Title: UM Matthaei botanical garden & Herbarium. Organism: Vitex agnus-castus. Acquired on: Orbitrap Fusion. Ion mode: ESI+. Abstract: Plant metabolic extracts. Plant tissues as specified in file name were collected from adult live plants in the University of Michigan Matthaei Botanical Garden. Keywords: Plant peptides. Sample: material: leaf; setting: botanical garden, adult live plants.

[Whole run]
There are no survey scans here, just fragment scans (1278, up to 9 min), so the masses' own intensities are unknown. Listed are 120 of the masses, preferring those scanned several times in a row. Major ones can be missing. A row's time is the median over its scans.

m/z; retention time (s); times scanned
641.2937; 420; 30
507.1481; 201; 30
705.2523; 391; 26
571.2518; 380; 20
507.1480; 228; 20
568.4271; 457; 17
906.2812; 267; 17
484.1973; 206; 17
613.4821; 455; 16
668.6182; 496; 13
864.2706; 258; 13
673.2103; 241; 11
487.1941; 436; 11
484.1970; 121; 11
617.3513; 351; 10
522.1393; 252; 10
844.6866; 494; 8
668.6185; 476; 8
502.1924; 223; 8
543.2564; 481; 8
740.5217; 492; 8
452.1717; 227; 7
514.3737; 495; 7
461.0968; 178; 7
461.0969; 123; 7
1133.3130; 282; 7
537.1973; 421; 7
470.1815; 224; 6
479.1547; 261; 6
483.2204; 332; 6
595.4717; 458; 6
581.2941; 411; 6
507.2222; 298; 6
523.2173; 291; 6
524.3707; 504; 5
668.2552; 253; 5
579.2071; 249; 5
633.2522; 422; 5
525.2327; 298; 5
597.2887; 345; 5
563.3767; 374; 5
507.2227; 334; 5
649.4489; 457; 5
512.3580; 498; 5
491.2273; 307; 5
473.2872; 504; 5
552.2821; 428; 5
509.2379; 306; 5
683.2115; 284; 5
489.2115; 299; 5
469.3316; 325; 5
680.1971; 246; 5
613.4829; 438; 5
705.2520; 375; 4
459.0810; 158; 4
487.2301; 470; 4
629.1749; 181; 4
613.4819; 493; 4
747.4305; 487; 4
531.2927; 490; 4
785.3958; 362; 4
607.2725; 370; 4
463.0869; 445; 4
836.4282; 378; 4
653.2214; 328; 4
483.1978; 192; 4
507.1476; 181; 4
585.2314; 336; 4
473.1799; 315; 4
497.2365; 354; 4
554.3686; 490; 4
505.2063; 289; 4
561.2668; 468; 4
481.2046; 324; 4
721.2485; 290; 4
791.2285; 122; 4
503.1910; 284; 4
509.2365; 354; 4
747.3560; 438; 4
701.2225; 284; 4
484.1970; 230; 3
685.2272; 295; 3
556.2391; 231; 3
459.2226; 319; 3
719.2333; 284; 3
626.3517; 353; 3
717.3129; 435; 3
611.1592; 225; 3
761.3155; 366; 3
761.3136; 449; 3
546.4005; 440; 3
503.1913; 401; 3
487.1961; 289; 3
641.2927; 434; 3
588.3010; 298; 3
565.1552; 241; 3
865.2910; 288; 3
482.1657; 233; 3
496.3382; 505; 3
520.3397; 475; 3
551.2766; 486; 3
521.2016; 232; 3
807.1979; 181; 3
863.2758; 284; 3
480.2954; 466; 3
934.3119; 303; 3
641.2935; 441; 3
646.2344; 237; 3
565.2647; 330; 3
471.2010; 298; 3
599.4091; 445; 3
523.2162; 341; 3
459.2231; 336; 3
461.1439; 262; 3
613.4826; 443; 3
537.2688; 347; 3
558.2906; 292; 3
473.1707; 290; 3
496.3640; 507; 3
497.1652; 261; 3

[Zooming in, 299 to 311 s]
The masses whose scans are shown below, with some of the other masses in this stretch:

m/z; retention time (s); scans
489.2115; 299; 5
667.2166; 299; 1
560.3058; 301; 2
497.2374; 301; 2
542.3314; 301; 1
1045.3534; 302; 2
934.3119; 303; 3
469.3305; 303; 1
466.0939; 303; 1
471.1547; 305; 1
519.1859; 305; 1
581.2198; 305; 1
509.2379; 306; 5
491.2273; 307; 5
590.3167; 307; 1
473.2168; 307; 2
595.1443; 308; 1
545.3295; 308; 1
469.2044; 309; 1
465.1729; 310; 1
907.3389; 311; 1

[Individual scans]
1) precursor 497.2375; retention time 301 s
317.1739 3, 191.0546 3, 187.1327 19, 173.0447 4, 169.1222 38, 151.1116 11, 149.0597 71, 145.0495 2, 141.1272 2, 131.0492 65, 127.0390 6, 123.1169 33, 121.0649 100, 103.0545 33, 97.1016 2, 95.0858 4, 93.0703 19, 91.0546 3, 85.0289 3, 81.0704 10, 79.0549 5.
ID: The ion is C25H37O10+.
Annotated peaks: m/z 79.0549 C6H7+; m/z 81.0704 C6H9+; m/z 93.0703 C7H9+; m/z 103.0545 C8H7+; m/z 121.0649 C8H9O+; m/z 123.1169 C9H15+; m/z 127.0390 C6H7O3+; m/z 131.0492 C9H7O+; m/z 149.0597 C9H9O2+; m/z 151.1116 C10H15O+; m/z 169.1222 C10H17O2+; m/z 187.1327 C10H19O3+

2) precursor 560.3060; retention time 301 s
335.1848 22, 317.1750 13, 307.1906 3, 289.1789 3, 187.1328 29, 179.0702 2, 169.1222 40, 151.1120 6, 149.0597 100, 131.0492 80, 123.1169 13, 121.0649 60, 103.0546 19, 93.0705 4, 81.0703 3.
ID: Ion C27H46NO11+, likely [M+NH4]+ of C27H42O11; structure open. A better scan would help confirm this.
Annotated peaks: m/z 93.0705 C7H9+; m/z 103.0546 C8H7+; m/z 121.0649 C8H9O+; m/z 123.1169 C9H15+; m/z 131.0492 C9H7O+; m/z 149.0597 C9H9O2+; m/z 151.1120 C10H15O+; m/z 169.1222 C10H17O2+; m/z 187.1328 C10H19O3+; m/z 335.1848 C19H27O5+

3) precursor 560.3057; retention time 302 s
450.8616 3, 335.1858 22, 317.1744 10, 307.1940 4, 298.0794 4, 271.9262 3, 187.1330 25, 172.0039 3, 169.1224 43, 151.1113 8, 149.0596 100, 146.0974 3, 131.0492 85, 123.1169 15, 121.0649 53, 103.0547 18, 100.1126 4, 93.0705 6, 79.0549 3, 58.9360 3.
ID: Ion C27H46NO11+, likely [M+NH4]+ of C27H42O11; structure open. A better scan would help confirm this.
Annotated peaks: m/z 93.0705 C7H9+; m/z 103.0547 C8H7+; m/z 121.0649 C8H9O+; m/z 123.1169 C9H15+; m/z 131.0492 C9H7O+; m/z 149.0596 C9H9O2+; m/z 151.1113 C10H15O+; m/z 169.1224 C10H17O2+; m/z 187.1330 C10H19O3+; m/z 335.1858 C19H27O5+

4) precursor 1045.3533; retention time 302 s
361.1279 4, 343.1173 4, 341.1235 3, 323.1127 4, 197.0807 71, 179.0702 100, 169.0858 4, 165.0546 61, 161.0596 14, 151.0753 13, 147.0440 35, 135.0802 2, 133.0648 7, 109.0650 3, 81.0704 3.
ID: Tentative composition C50H61O24+.
Annotated peaks: m/z 133.0648 C9H9O+; m/z 147.0440 C9H7O2+; m/z 151.0753 C9H11O2+; m/z 161.0596 C10H9O2+; m/z 165.0546 C9H9O3+; m/z 169.0858 C9H13O3+; m/z 179.0702 C10H11O3+; m/z 197.0807 C10H13O4+; m/z 323.1127 C16H19O7+

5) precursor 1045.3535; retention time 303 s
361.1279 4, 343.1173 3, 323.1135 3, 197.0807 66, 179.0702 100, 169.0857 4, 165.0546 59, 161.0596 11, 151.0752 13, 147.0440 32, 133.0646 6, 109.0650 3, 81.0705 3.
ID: Tentative composition C50H61O24+.
Annotated peaks: m/z 133.0646 C9H9O+; m/z 147.0440 C9H7O2+; m/z 151.0752 C9H11O2+; m/z 161.0596 C10H9O2+; m/z 165.0546 C9H9O3+; m/z 179.0702 C10H11O3+; m/z 197.0807 C10H13O4+

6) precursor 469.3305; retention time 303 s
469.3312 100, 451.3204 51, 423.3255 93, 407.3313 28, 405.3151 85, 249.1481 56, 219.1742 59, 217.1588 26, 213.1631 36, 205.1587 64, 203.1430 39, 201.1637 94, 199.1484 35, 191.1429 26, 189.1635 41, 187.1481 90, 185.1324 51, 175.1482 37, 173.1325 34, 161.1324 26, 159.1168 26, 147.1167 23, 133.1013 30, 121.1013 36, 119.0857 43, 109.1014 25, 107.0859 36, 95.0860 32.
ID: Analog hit: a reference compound | C=C(C)C1CCC2(C(=O)O)CCC3(C)C(CCC4C5(C)CCC(=O)C(C)(C)C5C(O)CC43C)C12 | [M+H]+ | delta -2.0157 | -H2. Likely C30H44O4, observed as [M+H]+. Treat the relationship as a lead only.
Annotated peaks: m/z 95.0860 C7H11+; m/z 107.0859 C8H11+; m/z 109.1014 C8H13+; m/z 119.0857 C9H11+; m/z 121.1013 C9H13+; m/z 133.1013 C10H13+; m/z 147.1167 C11H15+; m/z 159.1168 C12H15+; m/z 161.1324 C12H17+; m/z 173.1325 C13H17+; m/z 175.1482 C13H19+; m/z 185.1324 C14H17+; m/z 187.1481 C14H19+; m/z 189.1635 C14H21+; m/z 191.1429 C13H19O+; m/z 199.1484 C15H19+; m/z 201.1637 C15H21+; m/z 203.1430 C14H19O+; m/z 205.1587 C14H21O+; m/z 213.1631 C16H21+; m/z 217.1588 C15H21O+; m/z 219.1742 C15H23O+; m/z 405.3151 C29H41O+ (loss of CH2O2 + H2O); m/z 407.3313 C29H43O+ (loss of CH2O3); m/z 451.3204 C30H43O3+ (loss of H2O); m/z 469.3312 C30H45O4+ precursor

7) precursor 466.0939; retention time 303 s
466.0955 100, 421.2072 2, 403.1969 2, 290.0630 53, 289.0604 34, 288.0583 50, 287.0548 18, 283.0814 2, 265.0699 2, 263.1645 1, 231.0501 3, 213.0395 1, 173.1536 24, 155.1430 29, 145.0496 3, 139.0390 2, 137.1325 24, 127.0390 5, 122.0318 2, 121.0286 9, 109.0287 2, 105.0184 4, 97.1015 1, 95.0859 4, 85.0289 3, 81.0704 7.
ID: Formula candidates: C16H24N3O9S2+ 0.21. Precursor loses C6H8O6 to 290.0630. Fragments with one fitting formula: 137.1325 C10H17+, 105.0184 C3H5O4+, 95.0859 C7H11+, 85.0289 C4H5O2+, 81.0704 C6H9+.

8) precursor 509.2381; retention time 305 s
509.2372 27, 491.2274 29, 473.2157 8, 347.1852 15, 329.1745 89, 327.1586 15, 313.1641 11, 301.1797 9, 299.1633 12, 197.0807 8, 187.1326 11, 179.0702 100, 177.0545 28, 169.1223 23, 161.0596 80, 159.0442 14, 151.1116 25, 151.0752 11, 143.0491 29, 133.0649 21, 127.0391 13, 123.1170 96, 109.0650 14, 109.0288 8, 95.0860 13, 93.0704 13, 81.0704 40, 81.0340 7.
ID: The ion is C26H37O10+.
Annotated peaks: m/z 81.0340 C5H5O+; m/z 81.0704 C6H9+; m/z 93.0704 C7H9+; m/z 95.0860 C7H11+; m/z 109.0288 C6H5O2+; m/z 109.0650 C7H9O+; m/z 123.1170 C9H15+; m/z 127.0391 C6H7O3+; m/z 133.0649 C9H9O+; m/z 143.0491 C10H7O+; m/z 151.0752 C9H11O2+; m/z 151.1116 C10H15O+; m/z 159.0442 C10H7O2+; m/z 161.0596 C10H9O2+; m/z 169.1223 C10H17O2+; m/z 177.0545 C10H9O3+; m/z 179.0702 C10H11O3+; m/z 187.1326 C10H19O3+; m/z 197.0807 C10H13O4+; m/z 299.1633 C19H23O3+; m/z 301.1797 C19H25O3+; m/z 313.1641 C16H25O6+; m/z 327.1586 C20H23O4+; m/z 329.1745 C20H25O4+; m/z 347.1852 C20H27O5+; m/z 473.2157 C26H33O8+ (loss of 2 H2O); m/z 491.2274 C26H35O9+ (loss of H2O); m/z 509.2372 C26H37O10+ precursor

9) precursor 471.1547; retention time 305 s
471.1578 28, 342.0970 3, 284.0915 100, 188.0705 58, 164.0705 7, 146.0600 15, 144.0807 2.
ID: Formula candidates: C27H23N2O6+ 0.40.

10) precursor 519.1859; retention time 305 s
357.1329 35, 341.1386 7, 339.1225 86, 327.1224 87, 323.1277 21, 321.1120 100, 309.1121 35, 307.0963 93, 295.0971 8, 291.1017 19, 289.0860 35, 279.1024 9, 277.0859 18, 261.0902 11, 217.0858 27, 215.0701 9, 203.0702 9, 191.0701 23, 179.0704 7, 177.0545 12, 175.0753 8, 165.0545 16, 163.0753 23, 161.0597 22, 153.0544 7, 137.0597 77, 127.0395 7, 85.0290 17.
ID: The ion is C26H31O11+.
Annotated peaks: m/z 85.0290 C4H5O2+; m/z 127.0395 C6H7O3+; m/z 137.0597 C8H9O2+; m/z 153.0544 C8H9O3+; m/z 161.0597 C10H9O2+; m/z 163.0753 C10H11O2+; m/z 165.0545 C9H9O3+; m/z 175.0753 C11H11O2+; m/z 177.0545 C10H9O3+; m/z 179.0704 C10H11O3+; m/z 191.0701 C11H11O3+; m/z 203.0702 C12H11O3+; m/z 215.0701 C13H11O3+; m/z 217.0858 C13H13O3+; m/z 261.0902 C18H13O2+; m/z 277.0859 C18H13O3+; m/z 279.1024 C18H15O3+; m/z 291.1017 C19H15O3+; m/z 295.0971 C18H15O4+; m/z 307.0963 C19H15O4+; m/z 309.1121 C19H17O4+; m/z 321.1120 C20H17O4+; m/z 323.1277 C20H19O4+; m/z 327.1224 C19H19O5+; m/z 339.1225 C20H19O5+; m/z 341.1386 C20H21O5+; m/z 357.1329 C20H21O6+

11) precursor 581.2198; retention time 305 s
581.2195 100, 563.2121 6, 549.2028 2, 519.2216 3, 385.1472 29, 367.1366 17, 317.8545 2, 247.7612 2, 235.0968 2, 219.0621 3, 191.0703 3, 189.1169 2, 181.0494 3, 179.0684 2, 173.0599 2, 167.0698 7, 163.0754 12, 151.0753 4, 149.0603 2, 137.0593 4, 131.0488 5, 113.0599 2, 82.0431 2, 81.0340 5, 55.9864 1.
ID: Tentative composition C26H38NaO13+.
Annotated peaks: m/z 81.0340 C5H5O+; m/z 113.0599 C6H9O2+; m/z 131.0488 C9H7O+; m/z 137.0593 C8H9O2+; m/z 149.0603 C9H9O2+; m/z 151.0753 C9H11O2+; m/z 163.0754 C10H11O2+; m/z 167.0698 C9H11O3+; m/z 173.0599 C11H9O2+; m/z 179.0684 C8H12NaO3+; m/z 181.0494 C9H9O4+; m/z 191.0703 C11H11O3+; m/z 219.0621 C10H12NaO4+; m/z 235.0968 C13H15O4+; m/z 367.1366 C16H24NaO8+; m/z 385.1472 C16H26NaO9+; m/z 519.2216 C25H36NaO10+ (loss of CH2O3); m/z 563.2121 C26H36NaO12+ (loss of H2O); m/z 581.2195 C26H38NaO13+ precursor

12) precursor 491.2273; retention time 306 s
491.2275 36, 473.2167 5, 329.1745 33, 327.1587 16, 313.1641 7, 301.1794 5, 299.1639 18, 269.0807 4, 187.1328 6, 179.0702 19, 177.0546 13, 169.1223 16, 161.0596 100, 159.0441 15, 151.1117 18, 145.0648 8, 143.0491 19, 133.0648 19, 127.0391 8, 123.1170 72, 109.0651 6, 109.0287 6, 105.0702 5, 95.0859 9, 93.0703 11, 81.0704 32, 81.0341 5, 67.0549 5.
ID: Tentative composition C26H35O9+.
Annotated peaks: m/z 67.0549 C5H7+; m/z 81.0341 C5H5O+; m/z 81.0704 C6H9+; m/z 93.0703 C7H9+; m/z 95.0859 C7H11+; m/z 105.0702 C8H9+; m/z 109.0287 C6H5O2+; m/z 109.0651 C7H9O+; m/z 123.1170 C9H15+; m/z 127.0391 C6H7O3+; m/z 133.0648 C9H9O+; m/z 143.0491 C10H7O+; m/z 145.0648 C10H9O+; m/z 151.1117 C10H15O+; m/z 159.0441 C10H7O2+; m/z 161.0596 C10H9O2+; m/z 169.1223 C10H17O2+; m/z 177.0546 C10H9O3+; m/z 179.0702 C10H11O3+; m/z 187.1328 C10H19O3+; m/z 269.0807 C16H13O4+; m/z 299.1639 C19H23O3+; m/z 301.1794 C19H25O3+; m/z 313.1641 C16H25O6+; m/z 327.1587 C20H23O4+; m/z 329.1745 C20H25O4+; m/z 473.2167 C26H33O8+ (loss of H2O); m/z 491.2275 C26H35O9+ precursor

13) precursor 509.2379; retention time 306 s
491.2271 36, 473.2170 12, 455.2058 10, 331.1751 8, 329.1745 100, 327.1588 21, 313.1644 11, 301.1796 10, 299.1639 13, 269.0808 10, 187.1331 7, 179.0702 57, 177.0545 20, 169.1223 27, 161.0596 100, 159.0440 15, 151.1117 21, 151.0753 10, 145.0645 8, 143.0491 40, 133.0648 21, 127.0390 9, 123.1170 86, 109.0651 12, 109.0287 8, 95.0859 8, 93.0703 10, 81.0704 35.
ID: The ion is C26H37O10+.
Annotated peaks: m/z 81.0704 C6H9+; m/z 93.0703 C7H9+; m/z 95.0859 C7H11+; m/z 109.0287 C6H5O2+; m/z 109.0651 C7H9O+; m/z 123.1170 C9H15+; m/z 127.0390 C6H7O3+; m/z 133.0648 C9H9O+; m/z 143.0491 C10H7O+; m/z 145.0645 C10H9O+; m/z 151.0753 C9H11O2+; m/z 151.1117 C10H15O+; m/z 159.0440 C10H7O2+; m/z 161.0596 C10H9O2+; m/z 169.1223 C10H17O2+; m/z 177.0545 C10H9O3+; m/z 179.0702 C10H11O3+; m/z 187.1331 C10H19O3+; m/z 269.0808 C16H13O4+; m/z 299.1639 C19H23O3+; m/z 301.1796 C19H25O3+; m/z 313.1644 C16H25O6+; m/z 327.1588 C20H23O4+; m/z 329.1745 C20H25O4+; m/z 331.1751 C16H27O7+; m/z 455.2058 C26H31O7+ (loss of 3 H2O); m/z 473.2170 C26H33O8+ (loss of 2 H2O); m/z 491.2271 C26H35O9+ (loss of H2O)

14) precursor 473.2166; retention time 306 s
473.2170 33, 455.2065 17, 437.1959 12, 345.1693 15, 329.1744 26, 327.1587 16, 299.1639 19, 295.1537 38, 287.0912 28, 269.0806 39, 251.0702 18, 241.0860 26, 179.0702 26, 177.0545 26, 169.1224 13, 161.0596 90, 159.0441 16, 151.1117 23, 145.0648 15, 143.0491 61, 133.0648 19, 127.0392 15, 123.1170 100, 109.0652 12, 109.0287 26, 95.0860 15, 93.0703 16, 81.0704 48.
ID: Tentative composition C26H33O8+.
Annotated peaks: m/z 81.0704 C6H9+; m/z 93.0703 C7H9+; m/z 95.0860 C7H11+; m/z 109.0287 C6H5O2+; m/z 109.0652 C7H9O+; m/z 123.1170 C9H15+; m/z 127.0392 C6H7O3+; m/z 133.0648 C9H9O+; m/z 143.0491 C10H7O+; m/z 145.0648 C10H9O+; m/z 151.1117 C10H15O+; m/z 159.0441 C10H7O2+; m/z 161.0596 C10H9O2+; m/z 169.1224 C10H17O2+; m/z 177.0545 C10H9O3+; m/z 179.0702 C10H11O3+; m/z 241.0860 C15H13O3+; m/z 251.0702 C16H11O3+; m/z 269.0806 C16H13O4+; m/z 287.0912 C16H15O5+; m/z 295.1537 C16H23O5+; m/z 299.1639 C19H23O3+; m/z 327.1587 C20H23O4+; m/z 329.1744 C20H25O4+; m/z 345.1693 C20H25O5+; m/z 437.1959 C26H29O6+ (loss of 2 H2O); m/z 455.2065 C26H31O7+ (loss of H2O); m/z 473.2170 C26H33O8+ precursor

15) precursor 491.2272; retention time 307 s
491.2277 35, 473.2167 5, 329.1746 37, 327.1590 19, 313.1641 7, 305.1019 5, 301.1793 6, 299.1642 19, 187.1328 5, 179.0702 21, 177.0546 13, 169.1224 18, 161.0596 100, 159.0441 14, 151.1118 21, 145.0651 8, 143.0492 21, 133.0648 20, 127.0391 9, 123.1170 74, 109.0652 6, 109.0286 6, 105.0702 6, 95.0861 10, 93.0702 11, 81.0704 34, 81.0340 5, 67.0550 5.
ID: Tentative composition C26H35O9+.
Annotated peaks: m/z 67.0550 C5H7+; m/z 81.0340 C5H5O+; m/z 81.0704 C6H9+; m/z 93.0702 C7H9+; m/z 95.0861 C7H11+; m/z 105.0702 C8H9+; m/z 109.0286 C6H5O2+; m/z 109.0652 C7H9O+; m/z 123.1170 C9H15+; m/z 127.0391 C6H7O3+; m/z 133.0648 C9H9O+; m/z 143.0492 C10H7O+; m/z 145.0651 C10H9O+; m/z 151.1118 C10H15O+; m/z 159.0441 C10H7O2+; m/z 161.0596 C10H9O2+; m/z 169.1224 C10H17O2+; m/z 177.0546 C10H9O3+; m/z 179.0702 C10H11O3+; m/z 187.1328 C10H19O3+; m/z 299.1642 C19H23O3+; m/z 301.1793 C19H25O3+; m/z 305.1019 C16H17O6+; m/z 313.1641 C16H25O6+; m/z 327.1590 C20H23O4+; m/z 329.1746 C20H25O4+; m/z 473.2167 C26H33O8+ (loss of H2O); m/z 491.2277 C26H35O9+ precursor

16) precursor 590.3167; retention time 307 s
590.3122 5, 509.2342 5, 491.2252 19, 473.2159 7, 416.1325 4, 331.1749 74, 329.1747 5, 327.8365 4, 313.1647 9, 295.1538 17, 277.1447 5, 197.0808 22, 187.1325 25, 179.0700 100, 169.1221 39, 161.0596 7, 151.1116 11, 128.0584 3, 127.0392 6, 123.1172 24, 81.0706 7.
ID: Fragments with one fitting formula: 127.0392 C6H7O3+, 123.1172 C9H15+, 81.0706 C6H9+.

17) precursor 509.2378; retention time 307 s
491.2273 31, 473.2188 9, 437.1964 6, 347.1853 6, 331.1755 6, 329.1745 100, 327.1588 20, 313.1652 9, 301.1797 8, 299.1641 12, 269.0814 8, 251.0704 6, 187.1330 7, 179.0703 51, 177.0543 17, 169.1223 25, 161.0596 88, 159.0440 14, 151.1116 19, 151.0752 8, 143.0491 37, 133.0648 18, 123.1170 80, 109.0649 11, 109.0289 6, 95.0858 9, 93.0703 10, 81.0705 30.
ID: The ion is C26H37O10+.
Annotated peaks: m/z 81.0705 C6H9+; m/z 93.0703 C7H9+; m/z 95.0858 C7H11+; m/z 109.0289 C6H5O2+; m/z 109.0649 C7H9O+; m/z 123.1170 C9H15+; m/z 133.0648 C9H9O+; m/z 143.0491 C10H7O+; m/z 151.0752 C9H11O2+; m/z 151.1116 C10H15O+; m/z 159.0440 C10H7O2+; m/z 161.0596 C10H9O2+; m/z 169.1223 C10H17O2+; m/z 177.0543 C10H9O3+; m/z 179.0703 C10H11O3+; m/z 187.1330 C10H19O3+; m/z 251.0704 C16H11O3+; m/z 269.0814 C16H13O4+; m/z 299.1641 C19H23O3+; m/z 301.1797 C19H25O3+; m/z 313.1652 C16H25O6+; m/z 327.1588 C20H23O4+; m/z 329.1745 C20H25O4+; m/z 331.1755 C16H27O7+; m/z 347.1853 C20H27O5+; m/z 437.1964 C26H29O6+; m/z 473.2188 C26H33O8+ (loss of 2 H2O); m/z 491.2273 C26H35O9+ (loss of H2O)

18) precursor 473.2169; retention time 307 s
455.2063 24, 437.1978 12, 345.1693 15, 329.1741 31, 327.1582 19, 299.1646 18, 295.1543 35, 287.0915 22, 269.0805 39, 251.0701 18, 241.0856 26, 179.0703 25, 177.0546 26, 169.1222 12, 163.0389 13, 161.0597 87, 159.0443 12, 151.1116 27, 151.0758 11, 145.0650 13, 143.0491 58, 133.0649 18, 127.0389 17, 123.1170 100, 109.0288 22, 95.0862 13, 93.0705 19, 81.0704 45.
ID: Tentative composition C26H33O8+.
Annotated peaks: m/z 81.0704 C6H9+; m/z 93.0705 C7H9+; m/z 95.0862 C7H11+; m/z 109.0288 C6H5O2+; m/z 123.1170 C9H15+; m/z 127.0389 C6H7O3+; m/z 133.0649 C9H9O+; m/z 143.0491 C10H7O+; m/z 145.0650 C10H9O+; m/z 151.0758 C9H11O2+; m/z 151.1116 C10H15O+; m/z 159.0443 C10H7O2+; m/z 161.0597 C10H9O2+; m/z 163.0389 C9H7O3+; m/z 169.1222 C10H17O2+; m/z 177.0546 C10H9O3+; m/z 179.0703 C10H11O3+; m/z 241.0856 C15H13O3+; m/z 251.0701 C16H11O3+; m/z 269.0805 C16H13O4+; m/z 287.0915 C16H15O5+; m/z 295.1543 C16H23O5+; m/z 299.1646 C19H23O3+; m/z 327.1582 C20H23O4+; m/z 329.1741 C20H25O4+; m/z 345.1693 C20H25O5+; m/z 437.1978 C26H29O6+ (loss of 2 H2O); m/z 455.2063 C26H31O7+ (loss of H2O)

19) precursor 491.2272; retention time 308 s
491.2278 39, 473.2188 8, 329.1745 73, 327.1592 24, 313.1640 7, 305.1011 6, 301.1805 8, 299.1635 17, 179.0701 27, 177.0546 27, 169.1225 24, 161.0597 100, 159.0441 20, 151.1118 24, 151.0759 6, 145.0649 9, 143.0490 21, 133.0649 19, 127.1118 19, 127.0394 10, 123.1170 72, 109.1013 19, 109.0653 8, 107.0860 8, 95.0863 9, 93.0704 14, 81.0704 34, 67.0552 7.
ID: Tentative composition C26H35O9+.
Annotated peaks: m/z 67.0552 C5H7+; m/z 81.0704 C6H9+; m/z 93.0704 C7H9+; m/z 95.0863 C7H11+; m/z 107.0860 C8H11+; m/z 109.0653 C7H9O+; m/z 109.1013 C8H13+; m/z 123.1170 C9H15+; m/z 127.0394 C6H7O3+; m/z 127.1118 C8H15O+; m/z 133.0649 C9H9O+; m/z 143.0490 C10H7O+; m/z 145.0649 C10H9O+; m/z 151.0759 C9H11O2+; m/z 151.1118 C10H15O+; m/z 159.0441 C10H7O2+; m/z 161.0597 C10H9O2+; m/z 169.1225 C10H17O2+; m/z 177.0546 C10H9O3+; m/z 179.0701 C10H11O3+; m/z 299.1635 C19H23O3+; m/z 301.1805 C19H25O3+; m/z 305.1011 C16H17O6+; m/z 313.1640 C16H25O6+; m/z 327.1592 C20H23O4+; m/z 329.1745 C20H25O4+; m/z 473.2188 C26H33O8+ (loss of H2O); m/z 491.2278 C26H35O9+ precursor

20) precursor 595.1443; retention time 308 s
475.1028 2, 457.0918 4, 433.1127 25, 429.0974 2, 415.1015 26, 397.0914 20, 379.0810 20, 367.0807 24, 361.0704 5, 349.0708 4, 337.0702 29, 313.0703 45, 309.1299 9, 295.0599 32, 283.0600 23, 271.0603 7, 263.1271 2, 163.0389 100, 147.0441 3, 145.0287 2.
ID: Level 3: related to the [M+H]+ ion of Vitexin 2''-O-p-coumarate, O=C(C=Cc1ccc(O)cc1)OC1C(c2c(O)cc(O)c3c(=O)cc(-c4ccc(O)cc4)oc23)OC(CO)C(O)C1O, with +O (+15.9949 Da). That gives C30H26O13 ([M+H]+). The formula is firmer than the structure.
Annotated peaks: m/z 147.0441 C9H7O2+; m/z 163.0389 C9H7O3+; m/z 271.0603 C15H11O5+; m/z 283.0600 C16H11O5+; m/z 295.0599 C17H11O5+; m/z 313.0703 C17H13O6+; m/z 337.0702 C19H13O6+; m/z 349.0708 C20H13O6+; m/z 367.0807 C20H15O7+; m/z 379.0810 C21H15O7+; m/z 397.0914 C21H17O8+; m/z 415.1015 C21H19O9+; m/z 429.0974 C25H17O7+; m/z 433.1127 C21H21O10+; m/z 475.1028 C26H19O9+

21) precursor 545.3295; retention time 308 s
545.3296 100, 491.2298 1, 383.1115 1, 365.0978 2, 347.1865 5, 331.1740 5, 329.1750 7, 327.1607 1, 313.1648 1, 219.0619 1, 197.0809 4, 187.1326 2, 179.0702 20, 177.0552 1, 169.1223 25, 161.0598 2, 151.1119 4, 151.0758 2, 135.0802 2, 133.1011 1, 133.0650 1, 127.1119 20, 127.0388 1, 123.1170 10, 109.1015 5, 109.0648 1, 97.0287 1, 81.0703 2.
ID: Formula candidates: C32H49O5S+ 0.69. If C32H49O5S+: fragments: 347.1865 C20H27O5+, 331.1740 C20H27O2S+, 329.1750 C20H25O4+, 197.0809 C10H13O4+, 187.1326 C10H19O3+, 179.0702 C10H11O3+, 177.0552 C10H9O3+, 169.1223 C10H17O2+, 161.0598 C10H9O2+, 151.1119 C10H15O+, 151.0758 C9H11O2+, 135.0802 C9H11O+, 133.0650 C9H9O+, 127.1119 C8H15O+, 127.0388 C6H7O3+, 123.1170 C9H15+, 109.1015 C8H13+, 109.0648 C7H9O+, 81.0703 C6H9+.

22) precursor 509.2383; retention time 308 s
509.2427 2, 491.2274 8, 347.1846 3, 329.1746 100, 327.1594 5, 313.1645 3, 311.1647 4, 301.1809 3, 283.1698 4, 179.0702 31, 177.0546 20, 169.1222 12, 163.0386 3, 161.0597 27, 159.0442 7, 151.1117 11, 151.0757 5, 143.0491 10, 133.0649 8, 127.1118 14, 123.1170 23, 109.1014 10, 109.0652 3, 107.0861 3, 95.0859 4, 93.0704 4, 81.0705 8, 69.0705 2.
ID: The ion is C26H37O10+.
Annotated peaks: m/z 81.0705 C6H9+; m/z 109.1014 C8H13+; m/z 123.1170 C9H15+; m/z 127.1118 C8H15O+; m/z 133.0649 C9H9O+; m/z 143.0491 C10H7O+; m/z 151.0757 C9H11O2+; m/z 151.1117 C10H15O+; m/z 159.0442 C10H7O2+; m/z 161.0597 C10H9O2+; m/z 169.1222 C10H17O2+; m/z 177.0546 C10H9O3+; m/z 179.0702 C10H11O3+; m/z 327.1594 C20H23O4+; m/z 329.1746 C20H25O4+; m/z 491.2274 C26H35O9+ (loss of H2O); m/z 509.2427 C26H37O10+ precursor

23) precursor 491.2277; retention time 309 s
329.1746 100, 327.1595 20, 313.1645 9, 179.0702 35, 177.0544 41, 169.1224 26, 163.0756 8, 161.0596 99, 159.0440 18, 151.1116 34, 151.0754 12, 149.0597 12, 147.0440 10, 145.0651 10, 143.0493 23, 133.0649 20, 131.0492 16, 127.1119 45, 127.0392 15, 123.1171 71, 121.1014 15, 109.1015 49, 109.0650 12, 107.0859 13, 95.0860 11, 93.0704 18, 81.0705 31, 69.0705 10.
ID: Tentative composition C26H35O9+.
Annotated peaks: m/z 69.0705 C5H9+; m/z 81.0705 C6H9+; m/z 93.0704 C7H9+; m/z 95.0860 C7H11+; m/z 107.0859 C8H11+; m/z 109.0650 C7H9O+; m/z 109.1015 C8H13+; m/z 121.1014 C9H13+; m/z 123.1171 C9H15+; m/z 127.0392 C6H7O3+; m/z 127.1119 C8H15O+; m/z 131.0492 C9H7O+; m/z 133.0649 C9H9O+; m/z 143.0493 C10H7O+; m/z 145.0651 C10H9O+; m/z 147.0440 C9H7O2+; m/z 149.0597 C9H9O2+; m/z 151.0754 C9H11O2+; m/z 151.1116 C10H15O+; m/z 159.0440 C10H7O2+; m/z 161.0596 C10H9O2+; m/z 163.0756 C10H11O2+; m/z 169.1224 C10H17O2+; m/z 177.0544 C10H9O3+; m/z 179.0702 C10H11O3+; m/z 313.1645 C16H25O6+; m/z 327.1595 C20H23O4+; m/z 329.1746 C20H25O4+

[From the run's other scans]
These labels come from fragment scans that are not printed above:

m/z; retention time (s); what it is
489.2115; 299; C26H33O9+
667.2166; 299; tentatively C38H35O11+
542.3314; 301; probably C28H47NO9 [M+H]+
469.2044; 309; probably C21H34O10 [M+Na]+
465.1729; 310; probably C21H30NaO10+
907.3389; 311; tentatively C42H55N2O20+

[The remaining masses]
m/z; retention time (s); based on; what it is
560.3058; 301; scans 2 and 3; probably C27H42O11 [M+NH4]+
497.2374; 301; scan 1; C25H37O10+
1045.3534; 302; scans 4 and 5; tentatively C50H61O24+
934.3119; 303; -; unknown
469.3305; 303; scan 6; probably C30H44O4 [M+H]+
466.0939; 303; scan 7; unknown
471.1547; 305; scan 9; unknown
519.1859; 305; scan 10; C26H31O11+
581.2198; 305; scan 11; tentatively C26H38NaO13+
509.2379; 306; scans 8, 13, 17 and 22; C26H37O10+
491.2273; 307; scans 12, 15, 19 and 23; tentatively C26H35O9+
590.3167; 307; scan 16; unknown
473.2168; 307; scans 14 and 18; tentatively C26H33O8+
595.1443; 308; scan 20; probably C30H26O13 [M+H]+
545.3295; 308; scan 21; unknown